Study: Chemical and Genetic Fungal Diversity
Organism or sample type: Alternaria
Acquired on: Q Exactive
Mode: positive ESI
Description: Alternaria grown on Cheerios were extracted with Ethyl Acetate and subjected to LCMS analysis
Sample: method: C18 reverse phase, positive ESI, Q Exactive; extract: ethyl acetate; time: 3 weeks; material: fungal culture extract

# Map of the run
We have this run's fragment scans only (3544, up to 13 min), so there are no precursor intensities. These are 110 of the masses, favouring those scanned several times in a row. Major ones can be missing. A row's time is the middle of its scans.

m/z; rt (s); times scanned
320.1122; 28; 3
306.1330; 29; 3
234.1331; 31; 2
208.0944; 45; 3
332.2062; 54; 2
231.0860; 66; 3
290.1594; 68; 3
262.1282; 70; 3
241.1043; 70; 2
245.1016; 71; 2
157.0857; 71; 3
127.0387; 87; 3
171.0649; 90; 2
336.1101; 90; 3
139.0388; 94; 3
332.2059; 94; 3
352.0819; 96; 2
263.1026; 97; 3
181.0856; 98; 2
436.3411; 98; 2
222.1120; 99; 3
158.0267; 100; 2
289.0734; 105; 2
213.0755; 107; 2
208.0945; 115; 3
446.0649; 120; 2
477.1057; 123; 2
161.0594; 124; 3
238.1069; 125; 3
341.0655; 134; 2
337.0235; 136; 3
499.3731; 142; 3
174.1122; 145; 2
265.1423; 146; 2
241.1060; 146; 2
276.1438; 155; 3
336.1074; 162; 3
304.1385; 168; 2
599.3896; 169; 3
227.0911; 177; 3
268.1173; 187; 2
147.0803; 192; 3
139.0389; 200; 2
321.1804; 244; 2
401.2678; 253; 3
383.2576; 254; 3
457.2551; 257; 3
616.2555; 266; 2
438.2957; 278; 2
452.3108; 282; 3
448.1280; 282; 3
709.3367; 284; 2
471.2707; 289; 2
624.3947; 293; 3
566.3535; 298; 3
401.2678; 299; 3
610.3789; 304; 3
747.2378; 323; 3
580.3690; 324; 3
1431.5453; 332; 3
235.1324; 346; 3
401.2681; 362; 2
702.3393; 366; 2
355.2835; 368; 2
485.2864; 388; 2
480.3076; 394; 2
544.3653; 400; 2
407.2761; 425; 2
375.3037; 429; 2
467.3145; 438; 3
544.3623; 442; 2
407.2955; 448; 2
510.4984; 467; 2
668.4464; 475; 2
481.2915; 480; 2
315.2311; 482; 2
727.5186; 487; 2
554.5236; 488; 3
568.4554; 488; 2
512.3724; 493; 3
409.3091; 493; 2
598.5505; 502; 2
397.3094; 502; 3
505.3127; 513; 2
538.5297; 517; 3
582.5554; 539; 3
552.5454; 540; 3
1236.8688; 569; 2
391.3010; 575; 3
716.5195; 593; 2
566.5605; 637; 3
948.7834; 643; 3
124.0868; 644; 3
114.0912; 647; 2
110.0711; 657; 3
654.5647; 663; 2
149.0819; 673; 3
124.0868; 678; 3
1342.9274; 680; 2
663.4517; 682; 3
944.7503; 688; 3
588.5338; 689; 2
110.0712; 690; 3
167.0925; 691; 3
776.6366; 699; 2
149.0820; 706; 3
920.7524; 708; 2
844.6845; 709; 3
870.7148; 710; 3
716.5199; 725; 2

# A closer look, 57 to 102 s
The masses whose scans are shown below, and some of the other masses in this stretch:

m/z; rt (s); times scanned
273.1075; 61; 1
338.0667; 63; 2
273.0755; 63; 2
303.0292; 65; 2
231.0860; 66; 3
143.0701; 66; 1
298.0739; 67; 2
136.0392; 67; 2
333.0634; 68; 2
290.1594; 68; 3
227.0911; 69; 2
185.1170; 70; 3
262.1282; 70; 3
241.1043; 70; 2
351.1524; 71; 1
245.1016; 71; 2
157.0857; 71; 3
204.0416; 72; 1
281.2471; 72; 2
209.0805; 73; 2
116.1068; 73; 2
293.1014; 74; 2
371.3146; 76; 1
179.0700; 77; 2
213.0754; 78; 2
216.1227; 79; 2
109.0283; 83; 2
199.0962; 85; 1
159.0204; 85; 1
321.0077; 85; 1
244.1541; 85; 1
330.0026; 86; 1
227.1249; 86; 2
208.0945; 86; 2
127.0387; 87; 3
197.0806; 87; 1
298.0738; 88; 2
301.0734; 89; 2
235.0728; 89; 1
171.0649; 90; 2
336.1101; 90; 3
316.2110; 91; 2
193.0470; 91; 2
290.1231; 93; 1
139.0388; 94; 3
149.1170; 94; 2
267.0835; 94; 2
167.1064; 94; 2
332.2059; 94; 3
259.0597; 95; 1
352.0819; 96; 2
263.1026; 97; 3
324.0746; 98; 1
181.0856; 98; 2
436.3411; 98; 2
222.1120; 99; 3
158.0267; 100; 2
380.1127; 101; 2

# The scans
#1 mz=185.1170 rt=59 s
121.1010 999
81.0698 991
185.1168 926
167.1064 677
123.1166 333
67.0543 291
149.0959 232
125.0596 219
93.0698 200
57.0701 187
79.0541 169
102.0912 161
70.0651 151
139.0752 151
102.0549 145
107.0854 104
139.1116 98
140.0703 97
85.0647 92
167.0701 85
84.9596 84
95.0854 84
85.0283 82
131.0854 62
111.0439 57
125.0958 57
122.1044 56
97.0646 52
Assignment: Losses from the precursor: H2O to 167.1064, 2 H2O to 149.0959, C2H6O to 139.0752. Small ions: 140.0703 C7H10NO2+, 139.1116 C9H15O+, 139.0752 C8H11O2+, 125.0958 C8H13O+, 125.0596 C7H9O2+, 123.1166 C9H15+, 111.0439 C6H7O2+, 107.0854 C8H11+, 97.0646 C6H9O+, 95.0854 C7H11+, 93.0698 C7H9+, 85.0647 C5H9O+, 85.0283 C4H5O2+, 81.0698 C6H9+, 79.0541 C6H7+, 67.0543 C5H7+, 57.0701 C4H9+. No formula scored well. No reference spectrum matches.

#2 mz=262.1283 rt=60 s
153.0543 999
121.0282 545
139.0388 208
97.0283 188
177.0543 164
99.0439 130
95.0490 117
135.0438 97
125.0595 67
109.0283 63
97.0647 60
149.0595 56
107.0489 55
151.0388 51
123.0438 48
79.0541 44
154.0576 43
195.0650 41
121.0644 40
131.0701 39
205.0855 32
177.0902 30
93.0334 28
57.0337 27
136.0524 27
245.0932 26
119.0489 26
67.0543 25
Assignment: C11H20NO6+; most likely C11H16O6 as [M+NH4]+. No structure assigned. Confidence 0.95.
Peaks:
195.0650 = C10H11O4+
177.0543 = C10H9O3+
153.0543 = C8H9O3+
151.0388 = C8H7O3+
149.0595 = C9H9O2+
139.0388 = C7H7O3+
135.0438 = C8H7O2+
125.0595 = C7H9O2+
123.0438 = C7H7O2+
121.0644 = C8H9O+
121.0282 = C7H5O2+
109.0283 = C6H5O2+
107.0489 = C7H7O+
99.0439 = C5H7O2+
97.0647 = C6H9O+
97.0283 = C5H5O2+
95.0490 = C6H7O+
79.0541 = C6H7+

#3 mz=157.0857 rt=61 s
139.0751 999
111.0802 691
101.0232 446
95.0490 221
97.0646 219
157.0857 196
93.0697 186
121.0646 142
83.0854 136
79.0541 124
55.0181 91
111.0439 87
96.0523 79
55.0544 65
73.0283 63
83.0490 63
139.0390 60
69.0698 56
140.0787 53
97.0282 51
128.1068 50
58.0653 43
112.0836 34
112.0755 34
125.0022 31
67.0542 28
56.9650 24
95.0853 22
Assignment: C8H13O3+; most likely C8H12O3 as [M+H]+. No structure assigned. Confidence 0.87.
Peaks:
157.0857 = C8H13O3+ (precursor)
139.0751 = C8H11O2+
121.0646 = C8H9O+
111.0802 = C7H11O+
111.0439 = C6H7O2+
101.0232 = C4H5O3+
97.0646 = C6H9O+
97.0282 = C5H5O2+
95.0490 = C6H7O+
93.0697 = C7H9+
83.0854 = C6H11+
83.0490 = C5H7O+
79.0541 = C6H7+
73.0283 = C3H5O2+
69.0698 = C5H9+
55.0544 = C4H7+
55.0181 = C3H3O+

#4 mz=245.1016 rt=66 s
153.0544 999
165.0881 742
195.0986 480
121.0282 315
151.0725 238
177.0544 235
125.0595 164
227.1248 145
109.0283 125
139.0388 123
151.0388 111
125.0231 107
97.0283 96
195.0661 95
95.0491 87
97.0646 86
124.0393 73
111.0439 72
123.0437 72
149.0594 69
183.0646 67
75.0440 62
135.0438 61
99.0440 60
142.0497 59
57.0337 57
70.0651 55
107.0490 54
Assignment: Elutes with scan 2, and the two masses fit one molecule, C11H16O6, as [M+NH4]+ there and [M+H]+ here. The ion is then C11H17O6+.
Peaks:
183.0646 = C9H11O4+
177.0544 = C10H9O3+
153.0544 = C8H9O3+
151.0388 = C8H7O3+
149.0594 = C9H9O2+
139.0388 = C7H7O3+
135.0438 = C8H7O2+
125.0595 = C7H9O2+
125.0231 = C6H5O3+
123.0437 = C7H7O2+
121.0282 = C7H5O2+
111.0439 = C6H7O2+
109.0283 = C6H5O2+
107.0490 = C7H7O+
99.0440 = C5H7O2+
97.0646 = C6H9O+
97.0283 = C5H5O2+
95.0491 = C6H7O+
75.0440 = C3H7O2+
57.0337 = C3H5O+

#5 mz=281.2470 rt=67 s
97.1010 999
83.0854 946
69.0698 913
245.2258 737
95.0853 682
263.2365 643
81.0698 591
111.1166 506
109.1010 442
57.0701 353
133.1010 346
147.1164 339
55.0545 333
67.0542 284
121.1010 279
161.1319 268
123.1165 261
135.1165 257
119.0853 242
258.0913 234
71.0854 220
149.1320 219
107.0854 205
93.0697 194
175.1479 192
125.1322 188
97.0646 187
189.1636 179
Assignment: Ion formula C18H33O2+; adduct and structure open. Confidence 1.00. Class: Fatty Acyls.
Peaks:
263.2365 = C18H31O+
245.2258 = C18H29+
149.1320 = C11H17+
147.1164 = C11H15+
135.1165 = C10H15+
133.1010 = C10H13+
125.1322 = C9H17+
123.1165 = C9H15+
119.0853 = C9H11+
111.1166 = C8H15+
109.1010 = C8H13+
107.0854 = C8H11+
97.1010 = C7H13+
97.0646 = C6H9O+
95.0853 = C7H11+
93.0697 = C7H9+
83.0854 = C6H11+
81.0698 = C6H9+
71.0854 = C5H11+
69.0698 = C5H9+
67.0542 = C5H7+
57.0701 = C4H9+
55.0545 = C4H7+

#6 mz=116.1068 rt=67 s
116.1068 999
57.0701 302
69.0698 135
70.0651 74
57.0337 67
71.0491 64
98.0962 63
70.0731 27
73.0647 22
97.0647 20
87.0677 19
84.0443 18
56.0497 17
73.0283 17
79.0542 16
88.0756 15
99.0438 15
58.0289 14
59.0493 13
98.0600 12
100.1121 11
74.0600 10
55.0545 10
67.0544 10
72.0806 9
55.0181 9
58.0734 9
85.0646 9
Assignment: Ion formula C6H14NO+; adduct and structure open. Confidence 1.00.
Peaks:
116.1068 = C6H14NO+ (precursor)
98.0962 = C6H12N+
88.0756 = C4H10NO+
73.0647 = C4H9O+
71.0491 = C4H7O+
70.0651 = C4H8N+
69.0698 = C5H9+
59.0493 = C3H7O+
58.0289 = C2H4NO+
57.0701 = C4H9+
57.0337 = C3H5O+
56.0497 = C3H6N+

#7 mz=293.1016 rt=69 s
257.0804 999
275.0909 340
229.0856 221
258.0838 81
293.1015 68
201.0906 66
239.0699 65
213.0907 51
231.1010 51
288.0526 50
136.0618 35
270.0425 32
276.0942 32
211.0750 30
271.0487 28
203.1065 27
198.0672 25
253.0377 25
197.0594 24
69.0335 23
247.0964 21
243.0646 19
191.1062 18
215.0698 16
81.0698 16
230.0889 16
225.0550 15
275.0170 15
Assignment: C15H16O6, [M+H]+: Altenuene or an isomer (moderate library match). COc1cc(O)c2c(c1)C1=CC(O)C(O)CC1(C)OC2=O.
Peaks:
293.1015 = C15H17O6+ (precursor)
275.0909 = C15H15O5+
257.0804 = C15H13O4+
247.0964 = C14H15O4+
239.0699 = C15H11O3+
231.1010 = C14H15O3+
229.0856 = C14H13O3+
225.0550 = C14H9O3+
215.0698 = C13H11O3+
213.0907 = C14H13O2+
211.0750 = C14H11O2+
203.1065 = C13H15O2+
201.0906 = C13H13O2+
197.0594 = C13H9O2+
191.1062 = C12H15O2+

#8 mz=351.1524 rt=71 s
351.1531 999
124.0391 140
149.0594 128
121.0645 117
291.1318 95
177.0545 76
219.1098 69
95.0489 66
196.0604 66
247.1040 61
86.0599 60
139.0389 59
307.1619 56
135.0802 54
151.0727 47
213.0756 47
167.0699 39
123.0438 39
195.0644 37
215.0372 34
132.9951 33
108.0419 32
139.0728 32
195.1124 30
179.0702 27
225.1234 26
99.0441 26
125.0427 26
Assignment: Tentative composition C15H24N2NaO6+. Another ion of the same compound would help confirm this. Confidence 0.69.
Peaks:
351.1531 = C15H24N2NaO6+ (precursor)
307.1619 = C14H24N2NaO4+
291.1318 = C13H20N2NaO4+
247.1040 = C11H16N2NaO3+
225.1234 = C11H17N2O3+
219.1098 = C10H16N2NaO2+
213.0756 = C10H13O5+
196.0604 = C9H10NO4+
195.1124 = C10H15N2O2+
195.0644 = C10H11O4+
179.0702 = C10H11O3+
177.0545 = C10H9O3+
167.0699 = C9H11O3+
151.0727 = C7H12NaO2+
149.0594 = C9H9O2+
139.0728 = C6H12NaO2+
139.0389 = C7H7O3+
135.0802 = C9H11O+
124.0391 = C6H6NO2+
123.0438 = C7H7O2+
121.0645 = C8H9O+
108.0419 = C4H7NNaO+
99.0441 = C5H7O2+
95.0489 = C6H7O+
86.0599 = C4H8NO+

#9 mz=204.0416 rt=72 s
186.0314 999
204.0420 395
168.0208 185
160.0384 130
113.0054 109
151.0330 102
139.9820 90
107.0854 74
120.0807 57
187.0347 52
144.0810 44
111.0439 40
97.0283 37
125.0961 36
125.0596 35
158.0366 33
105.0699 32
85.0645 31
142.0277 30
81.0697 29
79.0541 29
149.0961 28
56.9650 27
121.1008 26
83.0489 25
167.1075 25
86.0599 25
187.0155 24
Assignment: Tentative composition C8H11ClNO3+. Confidence 0.83.
Peaks:
204.0420 = C8H11ClNO3+ (precursor)
186.0314 = C8H9ClNO2+
168.0208 = C8H7ClNO+
111.0439 = C6H7O2+
107.0854 = C8H11+

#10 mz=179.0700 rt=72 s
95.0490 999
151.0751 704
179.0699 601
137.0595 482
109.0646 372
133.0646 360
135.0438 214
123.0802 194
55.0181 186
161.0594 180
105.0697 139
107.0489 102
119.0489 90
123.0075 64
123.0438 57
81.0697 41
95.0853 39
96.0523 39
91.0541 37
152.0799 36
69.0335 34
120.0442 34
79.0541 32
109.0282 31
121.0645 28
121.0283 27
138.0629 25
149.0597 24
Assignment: Ion formula C10H11O3+; adduct and structure open. Confidence 1.00.
Peaks:
179.0699 = C10H11O3+ (precursor)
161.0594 = C10H9O2+
151.0751 = C9H11O2+
137.0595 = C8H9O2+
135.0438 = C8H7O2+
133.0646 = C9H9O+
123.0802 = C8H11O+
123.0438 = C7H7O2+
119.0489 = C8H7O+
109.0646 = C7H9O+
107.0489 = C7H7O+
105.0697 = C8H9+
95.0490 = C6H7O+
81.0697 = C6H9+
55.0181 = C3H3O+

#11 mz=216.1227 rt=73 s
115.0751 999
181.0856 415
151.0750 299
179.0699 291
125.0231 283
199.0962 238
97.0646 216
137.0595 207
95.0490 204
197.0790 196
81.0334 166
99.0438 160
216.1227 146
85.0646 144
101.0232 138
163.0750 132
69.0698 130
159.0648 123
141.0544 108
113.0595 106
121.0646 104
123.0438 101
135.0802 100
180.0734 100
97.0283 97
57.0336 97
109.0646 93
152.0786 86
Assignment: Ion formula C10H18NO4+; adduct and structure open. Confidence 1.00.
Peaks:
216.1227 = C10H18NO4+ (precursor)
199.0962 = C10H15O4+
181.0856 = C10H13O3+
163.0750 = C10H11O2+
159.0648 = C7H11O4+
151.0750 = C9H11O2+
141.0544 = C7H9O3+
137.0595 = C8H9O2+
135.0802 = C9H11O+
123.0438 = C7H7O2+
121.0646 = C8H9O+
115.0751 = C6H11O2+
113.0595 = C6H9O2+
109.0646 = C7H9O+
101.0232 = C4H5O3+
99.0438 = C5H7O2+
97.0646 = C6H9O+
97.0283 = C5H5O2+
95.0490 = C6H7O+
85.0646 = C5H9O+
81.0334 = C5H5O+
69.0698 = C5H9+
57.0336 = C3H5O+

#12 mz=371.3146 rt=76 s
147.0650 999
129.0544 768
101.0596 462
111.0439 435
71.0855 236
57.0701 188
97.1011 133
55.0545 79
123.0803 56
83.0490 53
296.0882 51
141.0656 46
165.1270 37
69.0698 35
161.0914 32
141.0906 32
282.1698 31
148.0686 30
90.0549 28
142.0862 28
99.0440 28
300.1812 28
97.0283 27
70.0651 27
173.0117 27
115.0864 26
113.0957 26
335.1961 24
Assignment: Tentative: Di(2-ethylhexyl) adipate (C22H42O4, [M+H]+), CCCCC(CC)COC(=O)CCCCC(=O)OCC(CC)CCCC, or a close isomer. Class: Lipids and lipid-like molecules / Fatty Acyls.
Peaks:
147.0650 = C6H11O4+
129.0544 = C6H9O3+
111.0439 = C6H7O2+
101.0596 = C5H9O2+
71.0855 = C5H11+
69.0698 = C5H9+
57.0701 = C4H9+
55.0545 = C4H7+

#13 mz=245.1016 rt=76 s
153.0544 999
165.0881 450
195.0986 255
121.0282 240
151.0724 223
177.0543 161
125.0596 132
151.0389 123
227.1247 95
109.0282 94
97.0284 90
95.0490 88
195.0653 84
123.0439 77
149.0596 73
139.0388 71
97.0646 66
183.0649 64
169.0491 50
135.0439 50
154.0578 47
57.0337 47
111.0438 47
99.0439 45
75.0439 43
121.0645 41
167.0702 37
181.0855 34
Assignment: This mass peaks at the same time as that of scan 2, and the two masses fit one molecule, C11H16O6, as [M+NH4]+ there and [M+H]+ here. The ion is then C11H17O6+.
Peaks:
195.0653 = C10H11O4+
183.0649 = C9H11O4+
177.0543 = C10H9O3+
169.0491 = C8H9O4+
153.0544 = C8H9O3+
151.0389 = C8H7O3+
149.0596 = C9H9O2+
139.0388 = C7H7O3+
135.0439 = C8H7O2+
125.0596 = C7H9O2+
123.0439 = C7H7O2+
121.0645 = C8H9O+
121.0282 = C7H5O2+
111.0438 = C6H7O2+
109.0282 = C6H5O2+
99.0439 = C5H7O2+
97.0646 = C6H9O+
97.0284 = C5H5O2+
95.0490 = C6H7O+
75.0439 = C3H7O2+
57.0337 = C3H5O+

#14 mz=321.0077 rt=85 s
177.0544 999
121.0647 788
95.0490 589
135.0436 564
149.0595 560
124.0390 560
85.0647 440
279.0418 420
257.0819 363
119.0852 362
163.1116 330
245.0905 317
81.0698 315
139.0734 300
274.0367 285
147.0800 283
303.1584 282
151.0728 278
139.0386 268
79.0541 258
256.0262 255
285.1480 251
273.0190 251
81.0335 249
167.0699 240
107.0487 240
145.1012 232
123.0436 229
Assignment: Small ions: 119.0852 C9H11+, 107.0487 C7H7O+, 95.0490 C6H7O+, 85.0647 C5H9O+, 81.0698 C6H9+, 81.0335 C5H5O+, 79.0541 C6H7+. No formula scored well. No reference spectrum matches.

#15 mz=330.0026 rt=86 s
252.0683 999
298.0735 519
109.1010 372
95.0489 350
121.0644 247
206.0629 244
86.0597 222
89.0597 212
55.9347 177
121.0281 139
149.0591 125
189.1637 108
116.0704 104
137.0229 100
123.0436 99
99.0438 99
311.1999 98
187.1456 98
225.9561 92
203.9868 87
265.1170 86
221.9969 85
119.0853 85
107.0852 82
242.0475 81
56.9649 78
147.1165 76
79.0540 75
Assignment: Small ions: 123.0436 C7H7O2+, 121.0644 C8H9O+, 119.0853 C9H11+, 116.0704 C5H10NO2+, 109.1010 C8H13+, 107.0852 C8H11+, 99.0438 C5H7O2+, 95.0489 C6H7O+, 89.0597 C4H9O2+, 86.0597 C4H8NO+, 79.0540 C6H7+. Often a marker: 89.0597 (polyethylene glycol unit); isomers are possible. No formula scored well. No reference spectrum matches.

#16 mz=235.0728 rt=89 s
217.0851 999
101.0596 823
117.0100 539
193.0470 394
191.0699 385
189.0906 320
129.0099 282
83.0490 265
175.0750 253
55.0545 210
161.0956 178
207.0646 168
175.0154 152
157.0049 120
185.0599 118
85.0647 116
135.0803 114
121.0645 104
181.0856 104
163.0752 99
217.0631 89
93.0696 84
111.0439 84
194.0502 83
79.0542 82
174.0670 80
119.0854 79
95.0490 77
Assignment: Likely calcium adduct ion: CaC7H17NO5+. Confidence 0.51.

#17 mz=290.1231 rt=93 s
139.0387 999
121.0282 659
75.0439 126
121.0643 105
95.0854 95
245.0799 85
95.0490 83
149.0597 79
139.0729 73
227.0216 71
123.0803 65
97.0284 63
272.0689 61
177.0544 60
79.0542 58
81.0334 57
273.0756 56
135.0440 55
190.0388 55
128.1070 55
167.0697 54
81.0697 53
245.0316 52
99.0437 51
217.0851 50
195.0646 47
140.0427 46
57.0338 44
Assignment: Tentative composition C12H20NO7+. Confidence 0.83.
Peaks:
195.0646 = C10H11O4+
177.0544 = C10H9O3+
167.0697 = C9H11O3+
149.0597 = C9H9O2+
139.0387 = C7H7O3+
135.0440 = C8H7O2+
128.1070 = C7H14NO+
123.0803 = C8H11O+
121.0643 = C8H9O+
121.0282 = C7H5O2+
99.0437 = C5H7O2+
97.0284 = C5H5O2+
95.0854 = C7H11+
95.0490 = C6H7O+
81.0697 = C6H9+
81.0334 = C5H5O+
79.0542 = C6H7+
75.0439 = C3H7O2+
57.0338 = C3H5O+

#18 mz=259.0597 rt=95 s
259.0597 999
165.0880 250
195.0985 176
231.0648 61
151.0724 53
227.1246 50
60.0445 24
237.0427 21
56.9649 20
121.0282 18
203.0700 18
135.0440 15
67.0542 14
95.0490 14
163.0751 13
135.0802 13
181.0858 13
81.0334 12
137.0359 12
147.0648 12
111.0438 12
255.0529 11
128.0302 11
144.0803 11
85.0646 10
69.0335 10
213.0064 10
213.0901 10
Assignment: Ion formula C14H11O5+; adduct and structure open. This scan alone may not settle the call.

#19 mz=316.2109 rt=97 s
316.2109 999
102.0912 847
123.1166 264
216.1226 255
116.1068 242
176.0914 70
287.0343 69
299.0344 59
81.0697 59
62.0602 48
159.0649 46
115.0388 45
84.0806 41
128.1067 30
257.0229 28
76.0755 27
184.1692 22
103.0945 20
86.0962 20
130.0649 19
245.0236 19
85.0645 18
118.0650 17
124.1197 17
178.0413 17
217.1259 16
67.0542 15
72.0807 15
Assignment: [M+H]+ of C16H29NO5; a weak lead is COC(=O)CCC(=O)OCCN1C(C)(C)CC(O)CC1(C)C or something close to it. Confidence 0.52.
Ranked candidates for C16H29NO5 [M+H]+:
COC(=O)CCC(=O)OCCN1C(C)(C)CC(O)CC1(C)C, p=17%
C=C(CC(=O)OC)OOCCN1C(C)(C)CC(O)CC1(C)C, p=6%
COC(=O)CCC(=O)OCCN1C(C)(C)CCC(O)C1(C)C, p=5%
COC(=O)CCC(=O)OC1CC(C)(C)N(CCO)C(C)(C)C1 (in silico), p=3%
something else, p=69%
Peaks:
316.2109 = C16H30NO5+ (precursor)
216.1226 = C10H18NO4+
176.0914 = C7H14NO4+
159.0649 = C7H11O4+
123.1166 = C9H15+
116.1068 = C6H14NO+
115.0388 = C5H7O3+
102.0912 = C5H12NO+
84.0806 = C5H10N+
81.0697 = C6H9+
62.0602 = C2H8NO+

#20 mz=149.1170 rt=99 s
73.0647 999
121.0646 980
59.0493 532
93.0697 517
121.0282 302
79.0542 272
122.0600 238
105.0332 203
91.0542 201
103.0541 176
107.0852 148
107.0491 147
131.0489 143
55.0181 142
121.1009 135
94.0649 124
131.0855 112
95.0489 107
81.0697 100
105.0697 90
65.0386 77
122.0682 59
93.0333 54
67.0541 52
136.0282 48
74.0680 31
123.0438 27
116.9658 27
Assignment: C7H17O3+; most likely C7H16O3 as [M+H]+. No structure assigned.

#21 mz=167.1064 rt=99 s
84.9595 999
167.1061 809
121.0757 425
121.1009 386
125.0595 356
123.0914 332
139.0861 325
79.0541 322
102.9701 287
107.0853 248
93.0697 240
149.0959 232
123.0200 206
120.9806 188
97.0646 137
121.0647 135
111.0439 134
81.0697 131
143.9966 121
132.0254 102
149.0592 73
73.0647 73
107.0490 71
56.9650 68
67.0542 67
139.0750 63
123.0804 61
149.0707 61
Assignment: C10H15O2+; most likely C10H14O2 as [M+H]+. No structure assigned.

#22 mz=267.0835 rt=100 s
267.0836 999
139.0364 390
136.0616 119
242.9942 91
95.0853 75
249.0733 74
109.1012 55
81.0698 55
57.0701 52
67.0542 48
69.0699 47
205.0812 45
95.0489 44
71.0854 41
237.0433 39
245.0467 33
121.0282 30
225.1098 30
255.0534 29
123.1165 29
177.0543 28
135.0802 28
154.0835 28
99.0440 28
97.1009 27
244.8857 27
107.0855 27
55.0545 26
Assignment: C11H16NaO6+; most likely C11H16O6 as [M+Na]+. No structure assigned. Confidence 0.92.
Peaks:
267.0836 = C11H16NaO6+ (precursor)
249.0733 = C11H14NaO5+
177.0543 = C10H9O3+
139.0364 = C5H8NaO3+
135.0802 = C9H11O+
121.0282 = C7H5O2+
109.1012 = C8H13+
107.0855 = C8H11+
99.0440 = C5H7O2+
97.1009 = C7H13+
95.0853 = C7H11+
95.0489 = C6H7O+
81.0698 = C6H9+
71.0854 = C5H11+
69.0699 = C5H9+
67.0542 = C5H7+
57.0701 = C4H9+
55.0545 = C4H7+

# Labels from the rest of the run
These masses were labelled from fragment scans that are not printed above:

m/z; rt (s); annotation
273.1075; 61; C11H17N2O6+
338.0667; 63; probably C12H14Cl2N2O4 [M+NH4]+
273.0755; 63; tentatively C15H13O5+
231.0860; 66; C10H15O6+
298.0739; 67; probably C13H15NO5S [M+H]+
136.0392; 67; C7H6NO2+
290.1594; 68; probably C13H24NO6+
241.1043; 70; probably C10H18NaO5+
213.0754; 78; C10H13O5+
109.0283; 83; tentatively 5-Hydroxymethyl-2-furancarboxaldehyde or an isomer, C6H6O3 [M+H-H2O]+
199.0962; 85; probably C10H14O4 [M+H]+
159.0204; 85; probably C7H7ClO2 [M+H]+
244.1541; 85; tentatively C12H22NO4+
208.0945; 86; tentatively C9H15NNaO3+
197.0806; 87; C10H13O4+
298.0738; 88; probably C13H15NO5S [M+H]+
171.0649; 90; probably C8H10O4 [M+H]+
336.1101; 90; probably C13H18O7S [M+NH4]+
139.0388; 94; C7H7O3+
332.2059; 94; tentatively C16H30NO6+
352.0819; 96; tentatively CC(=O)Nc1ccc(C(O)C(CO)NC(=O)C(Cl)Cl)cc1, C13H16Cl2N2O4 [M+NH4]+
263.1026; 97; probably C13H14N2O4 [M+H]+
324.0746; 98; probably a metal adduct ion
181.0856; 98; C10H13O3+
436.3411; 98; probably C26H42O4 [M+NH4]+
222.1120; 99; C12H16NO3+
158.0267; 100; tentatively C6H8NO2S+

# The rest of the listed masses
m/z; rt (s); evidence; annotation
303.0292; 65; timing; probably [M+H-H2O]+ of the molecule that gives 338.0667 (C12H14Cl2N2O4)
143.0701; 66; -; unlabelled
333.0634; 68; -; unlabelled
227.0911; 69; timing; probably [M+H-H2O]+ of the molecule that gives 245.1016 (C11H16O6)
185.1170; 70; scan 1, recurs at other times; unlabelled (perhaps background, or a peak's tail)
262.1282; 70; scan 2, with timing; probably [M+NH4]+ of the molecule that gives 245.1016 (C11H16O6)
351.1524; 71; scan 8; tentatively C15H24N2NaO6+
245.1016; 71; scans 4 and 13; probably C11H16O6 [M+H]+
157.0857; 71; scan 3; probably C8H12O3 [M+H]+
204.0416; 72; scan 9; tentatively C8H11ClNO3+
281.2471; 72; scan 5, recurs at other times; C18H33O2+ (perhaps background, or a peak's tail)
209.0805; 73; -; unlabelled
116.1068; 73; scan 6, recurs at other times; C6H14NO+ (perhaps background, or a peak's tail)
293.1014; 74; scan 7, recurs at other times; tentatively Altenuene or an isomer, C15H16O6 [M+H]+ (perhaps background, or a peak's tail)
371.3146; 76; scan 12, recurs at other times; tentatively Di(2-ethylhexyl) adipate or an isomer, C22H42O4 [M+H]+, usually a lab contaminant (perhaps background, or a peak's tail)
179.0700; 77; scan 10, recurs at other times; C10H11O3+ (perhaps background, or a peak's tail)
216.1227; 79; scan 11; C10H18NO4+
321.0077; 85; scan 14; unlabelled
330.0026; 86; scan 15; unlabelled
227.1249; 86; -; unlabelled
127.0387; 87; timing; probably [M+H]+ of the molecule that gives 109.0283 (tentatively 5-Hydroxymethyl-2-furancarboxaldehyde or an isomer)
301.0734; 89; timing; probably [M+H-H2O]+ of the molecule that gives 336.1101 (C13H18O7S)
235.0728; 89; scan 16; probably a calcium adduct ion
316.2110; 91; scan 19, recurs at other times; tentatively COC(=O)CCC(=O)OCCN1C(C)(C)CC(O)CC1(C)C or an isomer, C16H29NO5 [M+H]+, usually a lab contaminant (perhaps background, or a peak's tail)
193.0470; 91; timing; probably [M+Na]+ of the molecule that gives 171.0649 (C8H10O4)
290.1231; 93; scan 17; tentatively C12H20NO7+
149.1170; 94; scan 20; probably C7H16O3 [M+H]+
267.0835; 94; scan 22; probably C11H16O6 [M+Na]+
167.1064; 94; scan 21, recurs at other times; probably C10H14O2 [M+H]+ (perhaps background, or a peak's tail)
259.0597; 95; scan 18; probably C14H11O5+
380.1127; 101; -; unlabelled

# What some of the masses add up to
- At 63 s, 2 masses probably come from one molecule, C12H14Cl2N2O4: 338.0667 [M+NH4]+ and 303.0292 [M+H-H2O]+.
- At 71 s, 3 masses probably come from one molecule, C11H16O6: 245.1016 [M+H]+, 262.1282 [M+NH4]+ and 227.0911 [M+H-H2O]+.
- At 83 s, 2 masses probably come from one molecule, tentatively 5-Hydroxymethyl-2-furancarboxaldehyde or an isomer (C6H6O3): 109.0283 [M+H-H2O]+ and 127.0387 [M+H]+.
- At 90 s, 2 masses probably come from one molecule, C8H10O4: 171.0649 [M+H]+ and 193.0470 [M+Na]+.
- At 90 s, 2 masses probably come from one molecule, C13H18O7S: 336.1101 [M+NH4]+ and 301.0734 [M+H-H2O]+.